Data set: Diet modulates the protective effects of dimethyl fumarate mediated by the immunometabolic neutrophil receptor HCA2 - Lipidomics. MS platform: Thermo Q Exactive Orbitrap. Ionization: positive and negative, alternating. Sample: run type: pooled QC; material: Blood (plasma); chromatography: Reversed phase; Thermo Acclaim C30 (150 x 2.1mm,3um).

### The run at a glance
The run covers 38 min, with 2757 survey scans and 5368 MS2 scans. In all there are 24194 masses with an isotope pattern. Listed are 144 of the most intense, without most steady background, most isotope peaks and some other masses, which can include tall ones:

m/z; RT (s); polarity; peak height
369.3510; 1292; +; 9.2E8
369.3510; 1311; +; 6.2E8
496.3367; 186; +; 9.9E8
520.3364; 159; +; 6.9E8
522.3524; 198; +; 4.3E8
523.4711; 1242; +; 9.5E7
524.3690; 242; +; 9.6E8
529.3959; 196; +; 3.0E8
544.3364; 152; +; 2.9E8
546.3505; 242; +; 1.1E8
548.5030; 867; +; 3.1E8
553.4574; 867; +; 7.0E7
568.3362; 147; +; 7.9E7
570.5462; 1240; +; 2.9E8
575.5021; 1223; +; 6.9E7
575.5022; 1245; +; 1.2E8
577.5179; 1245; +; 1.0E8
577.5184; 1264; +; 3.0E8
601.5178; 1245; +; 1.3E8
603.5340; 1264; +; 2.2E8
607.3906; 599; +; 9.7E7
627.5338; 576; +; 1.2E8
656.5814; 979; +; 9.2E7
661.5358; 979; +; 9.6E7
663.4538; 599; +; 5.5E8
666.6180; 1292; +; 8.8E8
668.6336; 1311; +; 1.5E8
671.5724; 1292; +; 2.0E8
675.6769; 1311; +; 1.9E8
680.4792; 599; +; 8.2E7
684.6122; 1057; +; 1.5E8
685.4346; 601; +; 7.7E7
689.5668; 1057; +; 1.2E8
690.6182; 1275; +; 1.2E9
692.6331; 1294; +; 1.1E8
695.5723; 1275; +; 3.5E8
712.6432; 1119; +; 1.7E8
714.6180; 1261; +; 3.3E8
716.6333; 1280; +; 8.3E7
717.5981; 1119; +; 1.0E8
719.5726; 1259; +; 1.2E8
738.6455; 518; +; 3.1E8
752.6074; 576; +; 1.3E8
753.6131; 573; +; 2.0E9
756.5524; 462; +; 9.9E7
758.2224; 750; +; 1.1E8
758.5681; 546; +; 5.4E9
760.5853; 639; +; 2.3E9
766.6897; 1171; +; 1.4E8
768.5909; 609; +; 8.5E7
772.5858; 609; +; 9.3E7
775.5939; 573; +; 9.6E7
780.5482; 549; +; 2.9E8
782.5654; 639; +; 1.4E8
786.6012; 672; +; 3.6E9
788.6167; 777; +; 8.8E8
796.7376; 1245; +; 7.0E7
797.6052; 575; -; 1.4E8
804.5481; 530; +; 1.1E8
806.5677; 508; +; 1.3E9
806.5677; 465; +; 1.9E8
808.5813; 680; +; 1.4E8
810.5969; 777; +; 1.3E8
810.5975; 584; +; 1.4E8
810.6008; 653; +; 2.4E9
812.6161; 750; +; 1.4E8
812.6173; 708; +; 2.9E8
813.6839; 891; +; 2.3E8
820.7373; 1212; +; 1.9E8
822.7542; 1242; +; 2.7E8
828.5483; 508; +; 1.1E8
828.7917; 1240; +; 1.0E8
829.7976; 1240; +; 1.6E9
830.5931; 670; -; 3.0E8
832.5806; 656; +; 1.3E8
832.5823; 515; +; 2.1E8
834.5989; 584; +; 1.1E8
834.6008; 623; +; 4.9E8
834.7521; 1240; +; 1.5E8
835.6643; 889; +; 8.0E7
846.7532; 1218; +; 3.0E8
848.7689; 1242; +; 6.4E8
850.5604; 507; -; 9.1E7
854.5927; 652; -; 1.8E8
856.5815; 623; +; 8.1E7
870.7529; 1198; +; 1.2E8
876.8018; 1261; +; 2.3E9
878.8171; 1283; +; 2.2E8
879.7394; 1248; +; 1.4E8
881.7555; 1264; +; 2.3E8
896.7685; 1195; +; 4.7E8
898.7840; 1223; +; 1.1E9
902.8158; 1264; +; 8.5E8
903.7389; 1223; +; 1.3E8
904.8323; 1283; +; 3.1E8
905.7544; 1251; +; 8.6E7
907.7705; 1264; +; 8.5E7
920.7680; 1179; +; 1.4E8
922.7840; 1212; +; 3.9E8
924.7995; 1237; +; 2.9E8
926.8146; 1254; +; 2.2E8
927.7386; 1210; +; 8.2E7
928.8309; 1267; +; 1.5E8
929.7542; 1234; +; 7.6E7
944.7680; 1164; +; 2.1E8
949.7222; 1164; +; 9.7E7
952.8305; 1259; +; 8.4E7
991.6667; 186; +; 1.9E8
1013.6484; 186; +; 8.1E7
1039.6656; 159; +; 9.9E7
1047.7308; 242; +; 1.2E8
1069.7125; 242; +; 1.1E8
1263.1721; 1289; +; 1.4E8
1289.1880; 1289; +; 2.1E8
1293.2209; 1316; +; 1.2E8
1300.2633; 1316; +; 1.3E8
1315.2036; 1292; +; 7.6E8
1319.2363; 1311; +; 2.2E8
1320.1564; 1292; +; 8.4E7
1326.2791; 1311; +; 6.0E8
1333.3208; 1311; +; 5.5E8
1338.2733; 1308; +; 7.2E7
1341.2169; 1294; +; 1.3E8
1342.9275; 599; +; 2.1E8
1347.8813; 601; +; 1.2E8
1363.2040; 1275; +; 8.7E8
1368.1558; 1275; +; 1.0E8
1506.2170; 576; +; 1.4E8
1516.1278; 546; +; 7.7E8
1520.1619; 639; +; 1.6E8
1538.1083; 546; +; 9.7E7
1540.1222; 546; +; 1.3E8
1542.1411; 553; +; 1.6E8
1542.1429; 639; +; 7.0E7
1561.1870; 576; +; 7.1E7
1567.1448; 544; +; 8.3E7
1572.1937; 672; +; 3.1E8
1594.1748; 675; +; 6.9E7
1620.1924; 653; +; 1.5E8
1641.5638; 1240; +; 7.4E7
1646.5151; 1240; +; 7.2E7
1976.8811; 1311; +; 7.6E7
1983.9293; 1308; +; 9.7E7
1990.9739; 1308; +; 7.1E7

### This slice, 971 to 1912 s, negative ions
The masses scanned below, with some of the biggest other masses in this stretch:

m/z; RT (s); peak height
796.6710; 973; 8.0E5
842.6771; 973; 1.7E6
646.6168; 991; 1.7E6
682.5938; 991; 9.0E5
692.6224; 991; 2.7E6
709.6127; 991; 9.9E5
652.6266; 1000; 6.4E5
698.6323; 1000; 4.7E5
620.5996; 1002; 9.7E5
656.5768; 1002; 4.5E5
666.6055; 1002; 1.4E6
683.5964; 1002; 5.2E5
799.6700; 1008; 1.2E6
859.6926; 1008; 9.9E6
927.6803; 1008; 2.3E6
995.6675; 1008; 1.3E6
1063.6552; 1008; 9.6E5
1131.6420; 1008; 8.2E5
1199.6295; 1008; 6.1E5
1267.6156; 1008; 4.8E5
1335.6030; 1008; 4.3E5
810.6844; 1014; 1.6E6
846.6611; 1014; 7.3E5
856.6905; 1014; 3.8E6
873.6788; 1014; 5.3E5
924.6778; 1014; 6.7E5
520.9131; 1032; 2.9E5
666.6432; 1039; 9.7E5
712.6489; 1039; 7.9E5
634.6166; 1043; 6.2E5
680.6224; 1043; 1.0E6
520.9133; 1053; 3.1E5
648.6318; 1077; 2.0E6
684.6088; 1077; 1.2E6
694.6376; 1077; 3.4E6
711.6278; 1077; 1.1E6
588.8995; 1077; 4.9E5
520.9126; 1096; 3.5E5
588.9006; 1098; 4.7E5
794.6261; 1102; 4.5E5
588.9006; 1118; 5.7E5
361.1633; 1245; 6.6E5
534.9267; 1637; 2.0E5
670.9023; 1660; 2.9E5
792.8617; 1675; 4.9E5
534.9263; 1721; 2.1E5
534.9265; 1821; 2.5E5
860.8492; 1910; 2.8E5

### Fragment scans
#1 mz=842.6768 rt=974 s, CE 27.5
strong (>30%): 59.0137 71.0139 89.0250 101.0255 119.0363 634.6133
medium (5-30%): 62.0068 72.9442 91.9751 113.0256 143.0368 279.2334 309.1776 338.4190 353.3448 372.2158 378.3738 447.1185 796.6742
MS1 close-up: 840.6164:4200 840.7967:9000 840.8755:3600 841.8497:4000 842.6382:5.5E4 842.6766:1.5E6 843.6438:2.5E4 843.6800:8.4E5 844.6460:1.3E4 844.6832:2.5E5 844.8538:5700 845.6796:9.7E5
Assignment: Best ion formula, uncertain: C48H92NO10-. Confidence 0.81.
Peak assignments:
- 59.0137 = C2H3O2-
- 71.0139 = C3H3O2-
- 89.0250 = C3H5O3-
- 101.0255 = C4H5O3-
- 113.0256 = C5H5O3-
- 119.0363 = C4H7O4-
- 279.2334 = C18H31O2-
- 353.3448 = C23H45O2-
- 378.3738 = C25H48NO-
- 634.6133 = C41H80NO3-
- 796.6742 = C47H90NO8- (CH2O2 lost)

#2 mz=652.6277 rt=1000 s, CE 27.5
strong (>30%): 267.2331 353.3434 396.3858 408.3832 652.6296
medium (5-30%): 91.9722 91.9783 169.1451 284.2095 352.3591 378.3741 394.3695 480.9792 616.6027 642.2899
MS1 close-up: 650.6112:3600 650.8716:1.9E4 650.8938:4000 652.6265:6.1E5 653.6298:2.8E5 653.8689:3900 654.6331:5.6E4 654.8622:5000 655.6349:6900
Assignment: Tentatively the lipid Cer 41:0;O3 (C41H83NO4, [M-H]-). Confidence 0.61.
Peak assignments:
- 267.2331 = C17H31O2-
- 352.3591 = C23H46NO-
- 353.3434 = C23H45O2-
- 378.3741 = C25H48NO-
- 394.3695 = C25H48NO2-
- 396.3858 = C25H50NO2-
- 408.3832 = C26H50NO2-
- 616.6027 = C41H78NO2- (2 H2O lost)
- 652.6296 = C41H82NO4- (precursor)

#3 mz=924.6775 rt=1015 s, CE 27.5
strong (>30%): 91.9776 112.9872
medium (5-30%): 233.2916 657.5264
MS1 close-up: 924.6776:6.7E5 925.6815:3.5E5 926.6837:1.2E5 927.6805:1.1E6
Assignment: Likely the lipid HexCer 42:1;O2 (C48H93NO8, [M+CF3COO]-). Another ion of the same compound would help confirm this. Confidence 0.80.
Peak assignments:
- 112.9872 = C4HO4-

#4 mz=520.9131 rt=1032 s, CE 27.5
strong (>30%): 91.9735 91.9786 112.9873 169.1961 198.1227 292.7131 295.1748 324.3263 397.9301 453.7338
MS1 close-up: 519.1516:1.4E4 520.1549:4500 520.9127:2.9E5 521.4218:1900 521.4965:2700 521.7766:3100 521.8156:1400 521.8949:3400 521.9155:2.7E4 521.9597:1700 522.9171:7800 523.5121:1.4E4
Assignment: Likely inorganic or metal-containing ion. Confidence 0.65.

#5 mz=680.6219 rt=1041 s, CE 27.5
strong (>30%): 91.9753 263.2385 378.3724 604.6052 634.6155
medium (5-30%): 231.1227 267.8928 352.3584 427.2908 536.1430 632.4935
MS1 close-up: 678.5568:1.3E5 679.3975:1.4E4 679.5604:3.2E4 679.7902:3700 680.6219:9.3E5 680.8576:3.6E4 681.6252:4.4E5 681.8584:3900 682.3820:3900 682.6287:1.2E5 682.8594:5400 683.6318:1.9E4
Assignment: The ion is C42H82NO5-. Confidence 0.93. Class: Sphingolipids. This scan alone may not settle the call.
Peak assignments:
- 231.1227 = C11H19O5-
- 263.2385 = C18H31O-
- 352.3584 = C23H46NO-
- 378.3724 = C25H48NO-
- 604.6052 = C40H78NO2- (C2H4O3 lost)
- 634.6155 = C41H80NO3- (CH2O2 lost)

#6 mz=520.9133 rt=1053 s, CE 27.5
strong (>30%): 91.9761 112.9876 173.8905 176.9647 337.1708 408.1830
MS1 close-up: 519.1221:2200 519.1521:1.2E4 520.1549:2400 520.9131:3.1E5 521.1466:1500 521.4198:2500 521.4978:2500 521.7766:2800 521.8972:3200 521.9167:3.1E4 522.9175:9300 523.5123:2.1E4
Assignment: Likely inorganic or metal-containing ion. Confidence 0.65.

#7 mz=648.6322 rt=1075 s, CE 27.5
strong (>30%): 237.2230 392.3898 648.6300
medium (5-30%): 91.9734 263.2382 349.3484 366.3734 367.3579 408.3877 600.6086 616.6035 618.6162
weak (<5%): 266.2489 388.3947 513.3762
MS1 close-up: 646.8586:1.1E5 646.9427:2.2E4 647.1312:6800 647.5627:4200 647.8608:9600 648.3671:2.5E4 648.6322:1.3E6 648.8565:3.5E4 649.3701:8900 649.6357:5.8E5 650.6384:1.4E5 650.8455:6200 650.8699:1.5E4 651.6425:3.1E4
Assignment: Level 3: C42H83NO3 | [M-H]- | Cer 42:1;O2 or isomer. Class: ceramide.
Peak assignments:
- 237.2230 = C16H29O-
- 263.2382 = C18H31O-
- 266.2489 = C17H32NO-
- 349.3484 = C24H45O-
- 366.3734 = C24H48NO-
- 367.3579 = C24H47O2-
- 392.3898 = C26H50NO-
- 616.6035 = C41H78NO2- (CH4O lost)
- 648.6300 = C42H82NO3- (precursor)

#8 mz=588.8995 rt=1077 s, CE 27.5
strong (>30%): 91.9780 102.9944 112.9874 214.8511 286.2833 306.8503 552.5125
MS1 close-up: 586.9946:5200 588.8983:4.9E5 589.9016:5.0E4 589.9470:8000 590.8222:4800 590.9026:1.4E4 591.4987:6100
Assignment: Likely inorganic or metal-containing ion. Confidence 0.65.

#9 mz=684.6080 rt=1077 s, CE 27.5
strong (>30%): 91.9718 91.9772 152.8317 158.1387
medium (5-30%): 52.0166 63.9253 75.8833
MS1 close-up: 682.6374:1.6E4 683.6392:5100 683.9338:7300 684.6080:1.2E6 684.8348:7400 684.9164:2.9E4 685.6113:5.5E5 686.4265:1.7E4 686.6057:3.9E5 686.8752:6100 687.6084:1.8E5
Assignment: Comes out with scan 7, and the two masses fit one molecule, C42H83NO3, as [M-H]- there and [M+Cl]- here. Without that clue: Likely inorganic or metal-containing ion. Confidence 0.65.

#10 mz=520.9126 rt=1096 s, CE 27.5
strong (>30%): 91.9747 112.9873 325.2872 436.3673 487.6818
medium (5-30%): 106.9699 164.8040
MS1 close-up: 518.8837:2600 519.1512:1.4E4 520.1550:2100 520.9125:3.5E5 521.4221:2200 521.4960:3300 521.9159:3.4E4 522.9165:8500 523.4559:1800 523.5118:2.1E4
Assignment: Likely inorganic or metal-containing ion. Confidence 0.80.

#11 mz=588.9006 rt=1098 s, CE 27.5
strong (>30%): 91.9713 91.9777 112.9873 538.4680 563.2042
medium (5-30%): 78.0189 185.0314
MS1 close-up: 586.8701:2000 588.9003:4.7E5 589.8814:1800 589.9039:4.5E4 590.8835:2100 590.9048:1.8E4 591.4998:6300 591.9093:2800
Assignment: Likely inorganic or metal-containing ion. Confidence 0.80.

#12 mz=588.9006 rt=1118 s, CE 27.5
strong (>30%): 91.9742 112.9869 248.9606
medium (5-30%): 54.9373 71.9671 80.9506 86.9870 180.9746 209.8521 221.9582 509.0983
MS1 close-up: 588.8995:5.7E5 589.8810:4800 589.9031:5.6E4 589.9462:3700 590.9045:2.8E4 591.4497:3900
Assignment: Likely inorganic or metal-containing ion. Confidence 0.80.

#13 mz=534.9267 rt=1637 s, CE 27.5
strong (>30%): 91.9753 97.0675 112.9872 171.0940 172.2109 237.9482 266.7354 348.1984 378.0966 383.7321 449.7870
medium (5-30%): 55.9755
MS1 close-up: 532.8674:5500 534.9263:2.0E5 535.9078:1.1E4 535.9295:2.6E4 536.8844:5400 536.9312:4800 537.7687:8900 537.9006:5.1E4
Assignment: Likely inorganic or metal-containing ion. Confidence 0.65.

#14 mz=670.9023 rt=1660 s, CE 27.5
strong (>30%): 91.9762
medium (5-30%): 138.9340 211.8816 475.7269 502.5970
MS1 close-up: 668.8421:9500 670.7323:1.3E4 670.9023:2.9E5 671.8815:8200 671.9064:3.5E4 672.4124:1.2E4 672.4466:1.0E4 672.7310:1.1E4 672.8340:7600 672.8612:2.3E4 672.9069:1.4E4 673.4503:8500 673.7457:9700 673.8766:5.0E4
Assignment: Likely inorganic or metal-containing ion. Confidence 0.65.

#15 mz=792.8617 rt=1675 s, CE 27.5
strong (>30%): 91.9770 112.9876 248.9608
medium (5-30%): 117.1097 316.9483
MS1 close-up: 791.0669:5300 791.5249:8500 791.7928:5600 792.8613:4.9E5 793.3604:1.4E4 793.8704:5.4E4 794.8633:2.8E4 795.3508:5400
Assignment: Reads as salt cluster ion (C12H12O24Na11-). Confidence 0.64.

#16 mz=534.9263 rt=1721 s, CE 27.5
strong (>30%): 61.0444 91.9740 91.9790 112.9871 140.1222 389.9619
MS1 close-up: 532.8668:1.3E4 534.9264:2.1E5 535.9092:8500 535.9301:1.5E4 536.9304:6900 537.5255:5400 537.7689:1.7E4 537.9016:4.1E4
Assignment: Likely inorganic or metal-containing ion. Confidence 0.65.

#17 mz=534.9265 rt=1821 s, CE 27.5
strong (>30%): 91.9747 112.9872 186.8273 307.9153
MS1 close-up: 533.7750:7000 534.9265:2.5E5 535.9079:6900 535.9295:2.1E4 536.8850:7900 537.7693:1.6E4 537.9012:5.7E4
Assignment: Likely inorganic or metal-containing ion. Confidence 0.65.

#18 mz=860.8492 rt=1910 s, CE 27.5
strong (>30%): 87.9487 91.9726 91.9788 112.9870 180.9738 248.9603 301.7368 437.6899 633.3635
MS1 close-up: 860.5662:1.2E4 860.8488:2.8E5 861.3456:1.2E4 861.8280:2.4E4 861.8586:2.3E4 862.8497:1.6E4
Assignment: Reads as salt cluster ion (C13H13O26Na12-). Confidence 0.59.

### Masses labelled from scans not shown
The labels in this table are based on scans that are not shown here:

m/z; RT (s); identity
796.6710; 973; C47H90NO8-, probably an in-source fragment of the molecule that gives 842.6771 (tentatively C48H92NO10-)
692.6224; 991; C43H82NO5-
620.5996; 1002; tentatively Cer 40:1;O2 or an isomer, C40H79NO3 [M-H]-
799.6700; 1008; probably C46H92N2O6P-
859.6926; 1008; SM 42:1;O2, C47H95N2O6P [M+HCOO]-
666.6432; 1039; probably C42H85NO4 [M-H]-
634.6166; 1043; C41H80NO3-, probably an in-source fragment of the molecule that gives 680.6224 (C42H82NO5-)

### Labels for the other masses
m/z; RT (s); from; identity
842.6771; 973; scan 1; tentatively C48H92NO10-
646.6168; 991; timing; probably [M-H]- of the molecule that gives 692.6224 (C42H81NO3)
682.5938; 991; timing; probably [M+Cl]- of the molecule that gives 692.6224 (C42H81NO3)
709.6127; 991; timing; probably [M+NO3]- of the molecule that gives 692.6224 (C42H81NO3)
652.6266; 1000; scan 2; tentatively Cer 41:0;O3, C41H83NO4 [M-H]-
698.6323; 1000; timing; probably [M+HCOO]- of the molecule that gives 652.6266 (tentatively Cer 41:0;O3)
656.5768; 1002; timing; probably [M+Cl]- of the molecule that gives 620.5996 (tentatively Cer 40:1;O2 or an isomer)
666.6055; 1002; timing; probably [M+HCOO]- of the molecule that gives 620.5996 (tentatively Cer 40:1;O2 or an isomer)
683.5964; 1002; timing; probably [M+NO3]- of the molecule that gives 620.5996 (tentatively Cer 40:1;O2 or an isomer)
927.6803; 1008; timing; probably [M+HCOO+HCOONa]- of the molecule that gives 859.6926 (SM 42:1;O2)
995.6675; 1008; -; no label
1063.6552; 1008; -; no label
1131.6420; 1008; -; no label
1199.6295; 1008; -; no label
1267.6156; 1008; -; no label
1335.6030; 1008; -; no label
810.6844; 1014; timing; probably [M-H]- of the molecule that gives 924.6778 (likely HexCer 42:1;O2)
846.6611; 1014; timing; probably [M+Cl]- of the molecule that gives 924.6778 (likely HexCer 42:1;O2)
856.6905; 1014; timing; probably [M+HCOO]- of the molecule that gives 924.6778 (likely HexCer 42:1;O2)
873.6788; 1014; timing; probably [M+NO3]- of the molecule that gives 924.6778 (likely HexCer 42:1;O2)
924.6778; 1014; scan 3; likely HexCer 42:1;O2, C48H93NO8 [M+CF3COO]-
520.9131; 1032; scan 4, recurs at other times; probably an inorganic or metal-containing ion (perhaps background, or a peak's tail)
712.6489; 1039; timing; probably [M+HCOO]- of the molecule that gives 666.6432 (C42H85NO4)
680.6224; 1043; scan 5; probably C42H82NO5-
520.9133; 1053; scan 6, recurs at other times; probably an inorganic or metal-containing ion (perhaps background, or a peak's tail)
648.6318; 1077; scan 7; tentatively Cer 42:1;O2 or an isomer, C42H83NO3 [M-H]-
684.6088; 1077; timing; probably [M+Cl]- of the molecule that gives 648.6318 (tentatively Cer 42:1;O2 or an isomer)
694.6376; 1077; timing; probably [M+HCOO]- of the molecule that gives 648.6318 (tentatively Cer 42:1;O2 or an isomer)
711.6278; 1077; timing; probably [M+NO3]- of the molecule that gives 648.6318 (tentatively Cer 42:1;O2 or an isomer)
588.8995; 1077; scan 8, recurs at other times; probably an inorganic or metal-containing ion (perhaps background, or a peak's tail)
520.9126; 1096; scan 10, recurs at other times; probably an inorganic or metal-containing ion (perhaps background, or a peak's tail)
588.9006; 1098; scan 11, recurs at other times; probably an inorganic or metal-containing ion (perhaps background, or a peak's tail)
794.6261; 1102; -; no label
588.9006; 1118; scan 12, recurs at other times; probably an inorganic or metal-containing ion (perhaps background, or a peak's tail)
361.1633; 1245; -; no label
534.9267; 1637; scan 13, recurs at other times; probably an inorganic or metal-containing ion (perhaps background, or a peak's tail)
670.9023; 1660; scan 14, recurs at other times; probably an inorganic or metal-containing ion (perhaps background, or a peak's tail)
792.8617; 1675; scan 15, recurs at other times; probably a salt cluster ion (perhaps background, or a peak's tail)
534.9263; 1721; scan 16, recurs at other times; probably an inorganic or metal-containing ion (perhaps background, or a peak's tail)
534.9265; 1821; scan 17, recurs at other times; probably an inorganic or metal-containing ion (perhaps background, or a peak's tail)
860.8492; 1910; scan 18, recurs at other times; probably a salt cluster ion (perhaps background, or a peak's tail)

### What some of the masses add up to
- At 991 s, 4 masses probably come from one molecule, C42H81NO3: 692.6224 [M+HCOO]-, 646.6168 [M-H]-, 682.5938 [M+Cl]- and 709.6127 [M+NO3]-.
- At 1000 s, 2 masses probably come from one molecule, tentatively Cer 41:0;O3 (C41H83NO4): 652.6266 [M-H]- and 698.6323 [M+HCOO]-.
- At 1002 s, 4 masses probably come from one molecule, tentatively Cer 40:1;O2 or an isomer (C40H79NO3): 620.5996 [M-H]-, 666.6055 [M+HCOO]-, 656.5768 [M+Cl]- and 683.5964 [M+NO3]-.
- At 1008 s, 2 masses probably come from one molecule, SM 42:1;O2 (C47H95N2O6P): 859.6926 [M+HCOO]- and 927.6803 [M+HCOO+HCOONa]-.
- At 1014 s, 5 masses probably come from one molecule, likely HexCer 42:1;O2 (C48H93NO8): 924.6778 [M+CF3COO]-, 810.6844 [M-H]-, 856.6905 [M+HCOO]-, 846.6611 [M+Cl]- and 873.6788 [M+NO3]-.
- At 1039 s, 2 masses probably come from one molecule, C42H85NO4: 666.6432 [M-H]- and 712.6489 [M+HCOO]-.
- At 1077 s, 4 masses probably come from one molecule, tentatively Cer 42:1;O2 or an isomer (C42H83NO3): 648.6318 [M-H]-, 694.6376 [M+HCOO]-, 684.6088 [M+Cl]- and 711.6278 [M+NO3]-.